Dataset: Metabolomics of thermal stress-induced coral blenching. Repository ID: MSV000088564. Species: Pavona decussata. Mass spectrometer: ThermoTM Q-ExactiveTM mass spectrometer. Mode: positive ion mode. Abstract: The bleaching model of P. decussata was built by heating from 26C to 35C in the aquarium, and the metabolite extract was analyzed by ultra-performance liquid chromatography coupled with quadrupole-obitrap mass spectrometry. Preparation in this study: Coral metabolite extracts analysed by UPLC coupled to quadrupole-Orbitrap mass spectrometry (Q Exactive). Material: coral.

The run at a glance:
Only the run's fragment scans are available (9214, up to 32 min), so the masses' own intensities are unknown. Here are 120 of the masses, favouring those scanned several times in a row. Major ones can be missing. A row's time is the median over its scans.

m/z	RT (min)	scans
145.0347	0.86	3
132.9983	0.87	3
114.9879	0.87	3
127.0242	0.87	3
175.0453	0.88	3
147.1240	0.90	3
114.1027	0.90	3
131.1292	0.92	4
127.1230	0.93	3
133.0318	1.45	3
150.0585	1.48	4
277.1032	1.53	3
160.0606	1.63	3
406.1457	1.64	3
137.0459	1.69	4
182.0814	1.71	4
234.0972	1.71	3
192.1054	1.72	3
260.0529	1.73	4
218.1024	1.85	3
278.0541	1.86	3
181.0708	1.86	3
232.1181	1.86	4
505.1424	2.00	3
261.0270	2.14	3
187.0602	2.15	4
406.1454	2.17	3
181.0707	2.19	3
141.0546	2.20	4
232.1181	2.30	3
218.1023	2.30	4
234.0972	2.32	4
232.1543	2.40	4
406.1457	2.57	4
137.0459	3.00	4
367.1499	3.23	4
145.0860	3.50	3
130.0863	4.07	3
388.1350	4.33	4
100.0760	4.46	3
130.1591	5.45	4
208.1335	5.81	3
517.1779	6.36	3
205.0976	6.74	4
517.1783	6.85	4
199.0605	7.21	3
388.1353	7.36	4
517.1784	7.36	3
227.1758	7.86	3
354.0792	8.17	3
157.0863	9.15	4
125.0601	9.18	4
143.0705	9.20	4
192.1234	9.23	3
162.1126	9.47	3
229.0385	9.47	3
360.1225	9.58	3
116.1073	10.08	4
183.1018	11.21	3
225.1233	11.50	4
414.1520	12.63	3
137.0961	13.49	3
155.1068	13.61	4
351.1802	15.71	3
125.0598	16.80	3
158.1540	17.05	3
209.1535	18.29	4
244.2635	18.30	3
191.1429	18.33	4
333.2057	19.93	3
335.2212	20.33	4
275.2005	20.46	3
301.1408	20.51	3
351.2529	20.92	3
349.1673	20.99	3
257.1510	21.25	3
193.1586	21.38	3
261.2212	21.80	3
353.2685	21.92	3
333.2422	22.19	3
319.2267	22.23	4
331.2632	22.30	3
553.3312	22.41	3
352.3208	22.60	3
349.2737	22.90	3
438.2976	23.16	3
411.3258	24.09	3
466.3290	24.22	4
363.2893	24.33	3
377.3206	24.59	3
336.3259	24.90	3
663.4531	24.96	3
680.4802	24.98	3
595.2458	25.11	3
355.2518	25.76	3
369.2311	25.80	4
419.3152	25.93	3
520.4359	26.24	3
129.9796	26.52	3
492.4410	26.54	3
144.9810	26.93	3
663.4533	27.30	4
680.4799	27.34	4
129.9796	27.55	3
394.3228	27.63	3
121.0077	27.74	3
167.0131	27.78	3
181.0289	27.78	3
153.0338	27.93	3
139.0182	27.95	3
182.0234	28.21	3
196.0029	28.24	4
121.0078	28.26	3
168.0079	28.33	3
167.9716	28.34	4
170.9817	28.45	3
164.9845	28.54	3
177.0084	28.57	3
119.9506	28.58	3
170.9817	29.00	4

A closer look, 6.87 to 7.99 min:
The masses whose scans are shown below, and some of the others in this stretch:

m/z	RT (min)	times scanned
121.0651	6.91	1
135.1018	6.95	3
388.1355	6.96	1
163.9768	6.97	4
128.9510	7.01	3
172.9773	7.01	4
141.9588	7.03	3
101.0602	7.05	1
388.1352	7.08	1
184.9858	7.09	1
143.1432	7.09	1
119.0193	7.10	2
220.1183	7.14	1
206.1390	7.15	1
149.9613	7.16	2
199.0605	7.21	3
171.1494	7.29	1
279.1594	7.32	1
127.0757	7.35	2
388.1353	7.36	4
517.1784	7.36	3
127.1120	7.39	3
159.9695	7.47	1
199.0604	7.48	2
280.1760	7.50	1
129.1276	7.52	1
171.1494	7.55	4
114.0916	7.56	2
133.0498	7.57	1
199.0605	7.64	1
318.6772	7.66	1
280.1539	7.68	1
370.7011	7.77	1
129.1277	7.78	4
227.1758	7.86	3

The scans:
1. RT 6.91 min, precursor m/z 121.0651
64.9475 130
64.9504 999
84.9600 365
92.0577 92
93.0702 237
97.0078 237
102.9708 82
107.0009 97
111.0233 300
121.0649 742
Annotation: Best ion formula, uncertain: C8H9O+. This spectrum alone may not be enough to confirm it. Some main peaks are unassigned, so the spectrum may be mixed.

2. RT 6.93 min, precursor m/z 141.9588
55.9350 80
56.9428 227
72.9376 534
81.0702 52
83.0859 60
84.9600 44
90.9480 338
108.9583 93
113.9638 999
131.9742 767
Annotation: Likely inorganic or metal-containing ion.

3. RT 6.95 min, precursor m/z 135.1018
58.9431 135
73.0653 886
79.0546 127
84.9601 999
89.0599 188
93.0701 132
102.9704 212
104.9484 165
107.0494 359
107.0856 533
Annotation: Ion C6H15O3+, likely [M+H]+ of C6H14O3; structure open. Some main peaks are unassigned, so the spectrum may be mixed.

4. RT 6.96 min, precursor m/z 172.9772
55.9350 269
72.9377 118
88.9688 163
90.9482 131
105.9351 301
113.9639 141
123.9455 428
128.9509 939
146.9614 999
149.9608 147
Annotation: Likely inorganic or metal-containing ion.

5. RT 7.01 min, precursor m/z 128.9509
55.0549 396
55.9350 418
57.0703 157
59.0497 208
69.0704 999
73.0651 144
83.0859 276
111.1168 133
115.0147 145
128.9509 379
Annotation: No formula scored well. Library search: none.

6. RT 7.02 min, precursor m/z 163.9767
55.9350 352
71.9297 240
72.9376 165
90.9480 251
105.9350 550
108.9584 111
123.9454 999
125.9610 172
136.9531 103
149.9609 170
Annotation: Likely inorganic or metal-containing ion.

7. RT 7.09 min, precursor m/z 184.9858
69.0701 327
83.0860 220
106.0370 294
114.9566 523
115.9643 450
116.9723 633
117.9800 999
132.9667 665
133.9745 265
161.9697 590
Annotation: Likely inorganic or metal-containing ion.

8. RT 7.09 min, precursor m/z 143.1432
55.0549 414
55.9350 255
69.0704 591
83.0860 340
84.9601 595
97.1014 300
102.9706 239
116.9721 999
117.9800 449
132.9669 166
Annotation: Ion C9H19O+, likely [M+H]+ of C9H18O; structure open. Some main peaks are unassigned, so the spectrum may be mixed.

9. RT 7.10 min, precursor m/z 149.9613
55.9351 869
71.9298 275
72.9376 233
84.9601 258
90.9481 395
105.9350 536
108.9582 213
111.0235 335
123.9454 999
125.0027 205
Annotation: Likely inorganic or metal-containing ion.

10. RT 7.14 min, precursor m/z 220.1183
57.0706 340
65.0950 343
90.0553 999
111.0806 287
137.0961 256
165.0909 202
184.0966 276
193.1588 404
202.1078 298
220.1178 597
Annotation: Tentatively pantothenic acid, CC(C)(CO)C(O)C(=O)NCCC(=O)O or a related isomer (C9H17NO5, [M+H]+).
Possible structures for C9H17NO5 [M+H]+ (probability):
- pantothenic acid, CC(C)(CO)C(O)C(=O)NCCC(=O)O: 0.43
- CC(C)(CO)C(O)C(=O)OCCC(N)=O: 0.12
- 3-[(2,4-dihydroxy-4-methylpentanoyl)amino]propanoic acid, CC(C)(O)CC(O)C(=O)NCCC(=O)O: 0.04
- none of these: 0.41
Peak formulas, by exact mass:
- 57.0706 C4H9+
- 90.0553 C3H8NO2+
- 111.0806 C7H11O+
- 184.0966 C9H14NO3+
- 202.1078 C9H16NO4+
- 220.1178 C9H18NO5+ precursor

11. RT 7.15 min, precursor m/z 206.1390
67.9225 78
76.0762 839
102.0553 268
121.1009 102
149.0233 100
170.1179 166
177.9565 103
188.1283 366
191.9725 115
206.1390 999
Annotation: Formula C9H19NO4, ion [M+H]+. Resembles Dexpanthenol (CC(C)(CO)C(O)C(=O)NCCCO) but not peak for peak; possibly an isomer.
Peak formulas, by exact mass:
- 76.0762 C3H10NO+
- 102.0553 C4H8NO2+
- 170.1179 C9H16NO2+
- 188.1283 C9H18NO3+
- 206.1390 C9H20NO4+ precursor

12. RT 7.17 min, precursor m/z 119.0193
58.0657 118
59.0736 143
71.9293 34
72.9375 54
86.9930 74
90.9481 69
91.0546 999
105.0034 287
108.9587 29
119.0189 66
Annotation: Reads as magnesium adduct ion (MgC2H7O4+).

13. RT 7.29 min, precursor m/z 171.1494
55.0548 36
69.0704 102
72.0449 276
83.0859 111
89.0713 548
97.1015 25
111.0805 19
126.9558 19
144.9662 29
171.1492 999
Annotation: Tentatively 3-Cyclohexyl-1,1-dimethylurea, CN(C)C(=O)NC1CCCCC1 (C9H18N2O, [M+H]+).
Possible structures for C9H18N2O [M+H]+ (probability):
- 3-Cyclohexyl-1,1-dimethylurea, CN(C)C(=O)NC1CCCCC1: 0.62
- none of these: 0.38
Peak formulas, by exact mass:
- 55.0548 C4H7+
- 69.0704 C5H9+
- 72.0449 C3H6NO+
- 83.0859 C6H11+
- 89.0713 C3H9N2O+
- 97.1015 C7H13+
- 171.1492 C9H19N2O+ precursor

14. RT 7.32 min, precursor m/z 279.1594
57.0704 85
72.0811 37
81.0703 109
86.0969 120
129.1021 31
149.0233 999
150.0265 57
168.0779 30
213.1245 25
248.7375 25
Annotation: By mass alone: 86.0969 C5H12N+, 81.0703 C6H9+, 57.0704 C4H9+. No formula scored well. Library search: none.

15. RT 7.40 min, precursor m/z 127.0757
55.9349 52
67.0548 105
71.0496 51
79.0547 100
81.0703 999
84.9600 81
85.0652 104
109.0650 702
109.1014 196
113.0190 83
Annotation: Ion formula C7H11O2+; adduct and structure open.
Peak formulas, by exact mass:
- 67.0548 C5H7+
- 71.0496 C4H7O+
- 79.0547 C6H7+
- 81.0703 C6H9+
- 85.0652 C5H9O+
- 109.0650 C7H9O+

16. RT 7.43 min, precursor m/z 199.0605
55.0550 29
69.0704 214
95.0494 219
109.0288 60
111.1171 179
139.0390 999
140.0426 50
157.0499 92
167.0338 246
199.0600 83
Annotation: Ion C9H11O5+, likely [M+H]+ of C9H10O5; structure open.
Peak formulas, by exact mass:
- 69.0704 C5H9+
- 95.0494 C6H7O+
- 109.0288 C6H5O2+
- 139.0390 C7H7O3+
- 157.0499 C7H9O4+
- 167.0338 C8H7O4+
- 199.0600 C9H11O5+ precursor

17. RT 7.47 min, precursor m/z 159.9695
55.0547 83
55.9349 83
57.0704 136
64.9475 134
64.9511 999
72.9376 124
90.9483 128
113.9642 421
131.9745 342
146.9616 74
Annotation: Likely inorganic or metal-containing ion.

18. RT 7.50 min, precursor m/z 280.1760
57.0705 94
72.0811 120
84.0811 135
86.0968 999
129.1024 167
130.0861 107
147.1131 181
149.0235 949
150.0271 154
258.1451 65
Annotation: By mass alone: 147.1131 C6H15N2O2+, 129.1024 C6H13N2O+, 86.0968 C5H12N+, 84.0811 C5H10N+, 72.0811 C4H10N+, 57.0705 C4H9+. Often a marker: 86.0968 (leucine or isoleucine immonium); isomers are possible. No formula scored well. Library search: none.

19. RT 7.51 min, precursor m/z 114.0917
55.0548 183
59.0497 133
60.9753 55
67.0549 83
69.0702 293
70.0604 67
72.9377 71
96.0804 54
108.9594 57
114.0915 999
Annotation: Ion C6H12NO+, likely [M+H]+ of C6H11NO; structure open.
Possible structures for C6H11NO [M+H]+ (probability):
- Caprolactam, OC1=NCCCCC1: 0.17
- 3-hydroxy-2,3-dimethylbutanenitrile, CC(C#N)C(C)(C)O: 0.04
- none of these: 0.79
Peak formulas, by exact mass:
- 55.0548 C4H7+
- 59.0497 C3H7O+
- 67.0549 C5H7+
- 69.0702 C5H9+
- 96.0804 C6H10N+
- 114.0915 C6H12NO+ precursor

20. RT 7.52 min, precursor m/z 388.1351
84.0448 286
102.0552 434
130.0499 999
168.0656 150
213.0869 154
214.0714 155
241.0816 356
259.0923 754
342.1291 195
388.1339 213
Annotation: Ion formula C15H22N3O9+; adduct and structure open. Class: Carboxylic acids and derivatives.
Peak formulas, by exact mass:
- 84.0448 C4H6NO+
- 102.0552 C4H8NO2+
- 130.0499 C5H8NO3+
- 168.0656 C8H10NO3+
- 213.0869 C9H13N2O4+
- 214.0714 C9H12NO5+
- 241.0816 C10H13N2O5+
- 259.0923 C10H15N2O6+
- 342.1291 C14H20N3O7+
- 388.1339 C15H22N3O9+ precursor

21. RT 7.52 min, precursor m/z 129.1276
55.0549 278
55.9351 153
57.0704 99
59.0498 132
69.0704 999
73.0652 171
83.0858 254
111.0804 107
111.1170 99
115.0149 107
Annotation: Ion C8H17O+, likely [M+H]+ of C8H16O; structure open.
Possible structures for C8H16O [M+H]+ (probability):
- 1-Octen-3-ol, C=CC(O)CCCCC: 0.09
- 2,5-dimethylhexanal, CC(C)CCC(C)C=O: 0.04
- 2-methylheptanal, CCCCCC(C)C=O: 0.03
- none of these: 0.84
Peak formulas, by exact mass:
- 55.0549 C4H7+
- 57.0704 C4H9+
- 59.0498 C3H7O+
- 69.0704 C5H9+
- 73.0652 C4H9O+
- 83.0858 C6H11+
- 111.1170 C8H15+

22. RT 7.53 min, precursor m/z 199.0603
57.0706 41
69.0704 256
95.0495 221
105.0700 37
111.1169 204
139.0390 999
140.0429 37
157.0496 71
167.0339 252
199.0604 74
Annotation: Ion C9H11O5+, likely [M+H]+ of C9H10O5; structure open.
Peak formulas, by exact mass:
- 69.0704 C5H9+
- 95.0495 C6H7O+
- 139.0390 C7H7O3+
- 157.0496 C7H9O4+
- 167.0339 C8H7O4+
- 199.0604 C9H11O5+ precursor

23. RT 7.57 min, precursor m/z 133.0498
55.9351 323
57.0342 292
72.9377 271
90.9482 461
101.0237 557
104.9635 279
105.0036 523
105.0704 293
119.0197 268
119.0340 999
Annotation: Ion C5H9O4+, likely [M+H]+ of C5H8O4; structure open. Some main peaks are unassigned, so the spectrum may be mixed.

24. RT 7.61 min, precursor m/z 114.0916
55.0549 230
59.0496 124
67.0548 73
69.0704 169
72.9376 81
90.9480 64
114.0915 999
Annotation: Ion formula C6H12NO+; adduct and structure open.
Peak formulas, by exact mass:
- 55.0549 C4H7+
- 59.0496 C3H7O+
- 67.0548 C5H7+
- 69.0704 C5H9+
- 114.0915 C6H12NO+ precursor

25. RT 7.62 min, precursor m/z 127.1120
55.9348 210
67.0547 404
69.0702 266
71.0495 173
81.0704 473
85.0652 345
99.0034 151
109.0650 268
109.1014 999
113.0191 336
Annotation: Ion formula C8H15O+; adduct and structure open.
Peak formulas, by exact mass:
- 67.0547 C5H7+
- 69.0702 C5H9+
- 71.0495 C4H7O+
- 81.0704 C6H9+
- 85.0652 C5H9O+
- 109.1014 C8H13+

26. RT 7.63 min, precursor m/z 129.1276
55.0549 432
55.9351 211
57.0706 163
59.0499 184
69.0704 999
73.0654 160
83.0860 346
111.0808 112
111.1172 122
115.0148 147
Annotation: Ion C8H17O+, likely [M+H]+ of C8H16O; structure open.
Possible structures for C8H16O [M+H]+ (probability):
- 1-Octen-3-ol, C=CC(O)CCCCC: 0.09
- 2,5-dimethylhexanal, CC(C)CCC(C)C=O: 0.04
- 2-methylheptanal, CCCCCC(C)C=O: 0.03
- none of these: 0.84
Peak formulas, by exact mass:
- 55.0549 C4H7+
- 57.0706 C4H9+
- 59.0499 C3H7O+
- 69.0704 C5H9+
- 73.0654 C4H9O+
- 83.0860 C6H11+
- 111.1172 C8H15+

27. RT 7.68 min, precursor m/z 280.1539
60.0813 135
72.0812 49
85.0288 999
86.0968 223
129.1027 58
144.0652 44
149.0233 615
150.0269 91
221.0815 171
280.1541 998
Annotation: Ion formula C15H22NO4+; adduct and structure open.
Peak formulas, by exact mass:
- 60.0813 C3H10N+
- 72.0812 C4H10N+
- 85.0288 C4H5O2+
- 86.0968 C5H12N+
- 144.0652 C6H10NO3+
- 149.0233 C8H5O3+
- 221.0815 C12H13O4+
- 280.1541 C15H22NO4+ precursor

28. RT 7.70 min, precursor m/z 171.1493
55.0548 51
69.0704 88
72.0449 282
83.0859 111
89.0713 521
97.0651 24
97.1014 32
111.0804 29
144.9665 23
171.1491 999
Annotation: Ion C9H19N2O+, likely [M+H]+ of C9H18N2O; structure open.
Possible structures for C9H18N2O [M+H]+ (probability):
- 3-Cyclohexyl-1,1-dimethylurea, CN(C)C(=O)NC1CCCCC1: 0.49
- none of these: 0.51
Peak formulas, by exact mass:
- 55.0548 C4H7+
- 69.0704 C5H9+
- 72.0449 C3H6NO+
- 83.0859 C6H11+
- 89.0713 C3H9N2O+
- 97.0651 C6H9O+
- 97.1014 C7H13+
- 111.0804 C7H11O+
- 171.1491 C9H19N2O+ precursor

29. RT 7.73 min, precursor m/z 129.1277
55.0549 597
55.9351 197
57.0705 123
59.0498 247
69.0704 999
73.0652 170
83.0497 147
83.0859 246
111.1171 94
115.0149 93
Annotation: Ion C8H17O+, likely [M+H]+ of C8H16O; structure open.
Possible structures for C8H16O [M+H]+ (probability):
- 1-Octen-3-ol, C=CC(O)CCCCC: 0.09
- 2,5-dimethylhexanal, CC(C)CCC(C)C=O: 0.04
- 2-methylheptanal, CCCCCC(C)C=O: 0.03
- none of these: 0.84
Peak formulas, by exact mass:
- 55.0549 C4H7+
- 57.0705 C4H9+
- 59.0498 C3H7O+
- 69.0704 C5H9+
- 73.0652 C4H9O+
- 83.0859 C6H11+
- 111.1171 C8H15+

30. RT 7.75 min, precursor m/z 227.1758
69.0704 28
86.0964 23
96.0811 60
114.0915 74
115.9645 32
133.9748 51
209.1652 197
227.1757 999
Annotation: Ion formula C12H23N2O2+; adduct and structure open.
Peak formulas, by exact mass:
- 69.0704 C5H9+
- 86.0964 C5H12N+
- 96.0811 C6H10N+
- 114.0915 C6H12NO+
- 209.1652 C12H21N2O+
- 227.1757 C12H23N2O2+ precursor

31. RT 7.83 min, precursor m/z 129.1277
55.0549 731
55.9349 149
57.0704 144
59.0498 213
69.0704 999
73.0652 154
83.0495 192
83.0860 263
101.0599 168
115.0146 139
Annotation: Ion C8H17O+, likely [M+H]+ of C8H16O; structure open.
Possible structures for C8H16O [M+H]+ (probability):
- 1-Octen-3-ol, C=CC(O)CCCCC: 0.09
- 2,5-dimethylhexanal, CC(C)CCC(C)C=O: 0.04
- 2-methylheptanal, CCCCCC(C)C=O: 0.03
- none of these: 0.84
Peak formulas, by exact mass:
- 55.0549 C4H7+
- 57.0704 C4H9+
- 59.0498 C3H7O+
- 69.0704 C5H9+
- 73.0652 C4H9O+
- 83.0860 C6H11+

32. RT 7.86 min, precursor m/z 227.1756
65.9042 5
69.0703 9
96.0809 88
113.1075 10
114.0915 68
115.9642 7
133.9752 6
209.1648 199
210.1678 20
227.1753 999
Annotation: Ion formula C12H23N2O2+; adduct and structure open.
Peak formulas, by exact mass:
- 69.0703 C5H9+
- 96.0809 C6H10N+
- 113.1075 C6H13N2+
- 114.0915 C6H12NO+
- 209.1648 C12H21N2O+
- 227.1753 C12H23N2O2+ precursor

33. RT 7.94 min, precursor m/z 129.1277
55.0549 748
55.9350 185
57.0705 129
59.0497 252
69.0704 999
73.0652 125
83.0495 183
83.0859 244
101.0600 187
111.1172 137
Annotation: Ion C8H17O+, likely [M+H]+ of C8H16O; structure open.
Possible structures for C8H16O [M+H]+ (probability):
- 1-Octen-3-ol, C=CC(O)CCCCC: 0.09
- 2,5-dimethylhexanal, CC(C)CCC(C)C=O: 0.04
- 2-methylheptanal, CCCCCC(C)C=O: 0.03
- none of these: 0.84
Peak formulas, by exact mass:
- 55.0549 C4H7+
- 57.0705 C4H9+
- 59.0497 C3H7O+
- 69.0704 C5H9+
- 73.0652 C4H9O+
- 83.0859 C6H11+
- 111.1172 C8H15+

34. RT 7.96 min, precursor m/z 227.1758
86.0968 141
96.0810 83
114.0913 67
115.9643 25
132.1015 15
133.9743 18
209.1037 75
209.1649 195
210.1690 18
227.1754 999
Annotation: Ion formula C12H23N2O2+; adduct and structure open.
Peak formulas, by exact mass:
- 86.0968 C5H12N+
- 96.0810 C6H10N+
- 114.0913 C6H12NO+
- 132.1015 C6H14NO2+
- 209.1649 C12H21N2O+
- 227.1754 C12H23N2O2+ precursor

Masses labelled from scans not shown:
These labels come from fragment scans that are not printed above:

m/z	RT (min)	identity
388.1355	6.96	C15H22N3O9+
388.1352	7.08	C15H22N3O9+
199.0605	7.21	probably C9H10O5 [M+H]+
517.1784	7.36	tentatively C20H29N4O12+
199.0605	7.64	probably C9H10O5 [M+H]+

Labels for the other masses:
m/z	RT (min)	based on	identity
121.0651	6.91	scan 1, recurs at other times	tentatively C8H9O+ (the spectrum may be mixed) (perhaps background, or a peak's tail)
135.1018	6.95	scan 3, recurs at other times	probably C6H14O3 [M+H]+ (the spectrum may be mixed) (perhaps background, or a peak's tail)
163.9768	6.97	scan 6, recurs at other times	probably an inorganic or metal-containing ion (perhaps background, or a peak's tail)
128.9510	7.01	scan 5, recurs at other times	unassigned (perhaps background, or a peak's tail)
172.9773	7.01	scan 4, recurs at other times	probably an inorganic or metal-containing ion (perhaps background, or a peak's tail)
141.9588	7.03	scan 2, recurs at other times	probably an inorganic or metal-containing ion (perhaps background, or a peak's tail)
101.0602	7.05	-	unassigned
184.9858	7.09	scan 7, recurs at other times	probably an inorganic or metal-containing ion (perhaps background, or a peak's tail)
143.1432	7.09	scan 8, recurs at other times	probably C9H18O [M+H]+ (the spectrum may be mixed) (perhaps background, or a peak's tail)
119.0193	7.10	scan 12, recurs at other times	probably a magnesium adduct ion (perhaps background, or a peak's tail)
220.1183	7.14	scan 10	tentatively pantothenic acid or an isomer, C9H17NO5 [M+H]+
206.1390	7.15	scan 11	tentatively Dexpanthenol or an isomer, C9H19NO4 [M+H]+
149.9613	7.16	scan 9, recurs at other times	probably an inorganic or metal-containing ion (perhaps background, or a peak's tail)
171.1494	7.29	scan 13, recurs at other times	tentatively 3-Cyclohexyl-1,1-dimethylurea, C9H18N2O [M+H]+ (perhaps background, or a peak's tail)
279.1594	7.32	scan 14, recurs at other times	unassigned (perhaps background, or a peak's tail)
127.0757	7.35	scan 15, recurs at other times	C7H11O2+ (perhaps background, or a peak's tail)
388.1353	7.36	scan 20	C15H22N3O9+
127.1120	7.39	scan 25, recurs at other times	C8H15O+ (perhaps background, or a peak's tail)
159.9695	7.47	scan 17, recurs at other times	probably an inorganic or metal-containing ion (perhaps background, or a peak's tail)
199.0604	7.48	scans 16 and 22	probably C9H10O5 [M+H]+
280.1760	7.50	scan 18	unassigned
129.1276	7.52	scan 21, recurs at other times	probably C8H16O [M+H]+ (perhaps background, or a peak's tail)
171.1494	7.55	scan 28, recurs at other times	probably C9H18N2O [M+H]+ (perhaps background, or a peak's tail)
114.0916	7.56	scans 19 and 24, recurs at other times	probably C6H11NO [M+H]+ (perhaps background, or a peak's tail)
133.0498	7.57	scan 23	probably C5H8O4 [M+H]+ (the spectrum may be mixed)
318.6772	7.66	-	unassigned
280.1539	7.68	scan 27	C15H22NO4+
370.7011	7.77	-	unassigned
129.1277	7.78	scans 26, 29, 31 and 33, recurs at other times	probably C8H16O [M+H]+ (perhaps background, or a peak's tail)
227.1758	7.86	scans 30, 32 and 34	C12H23N2O2+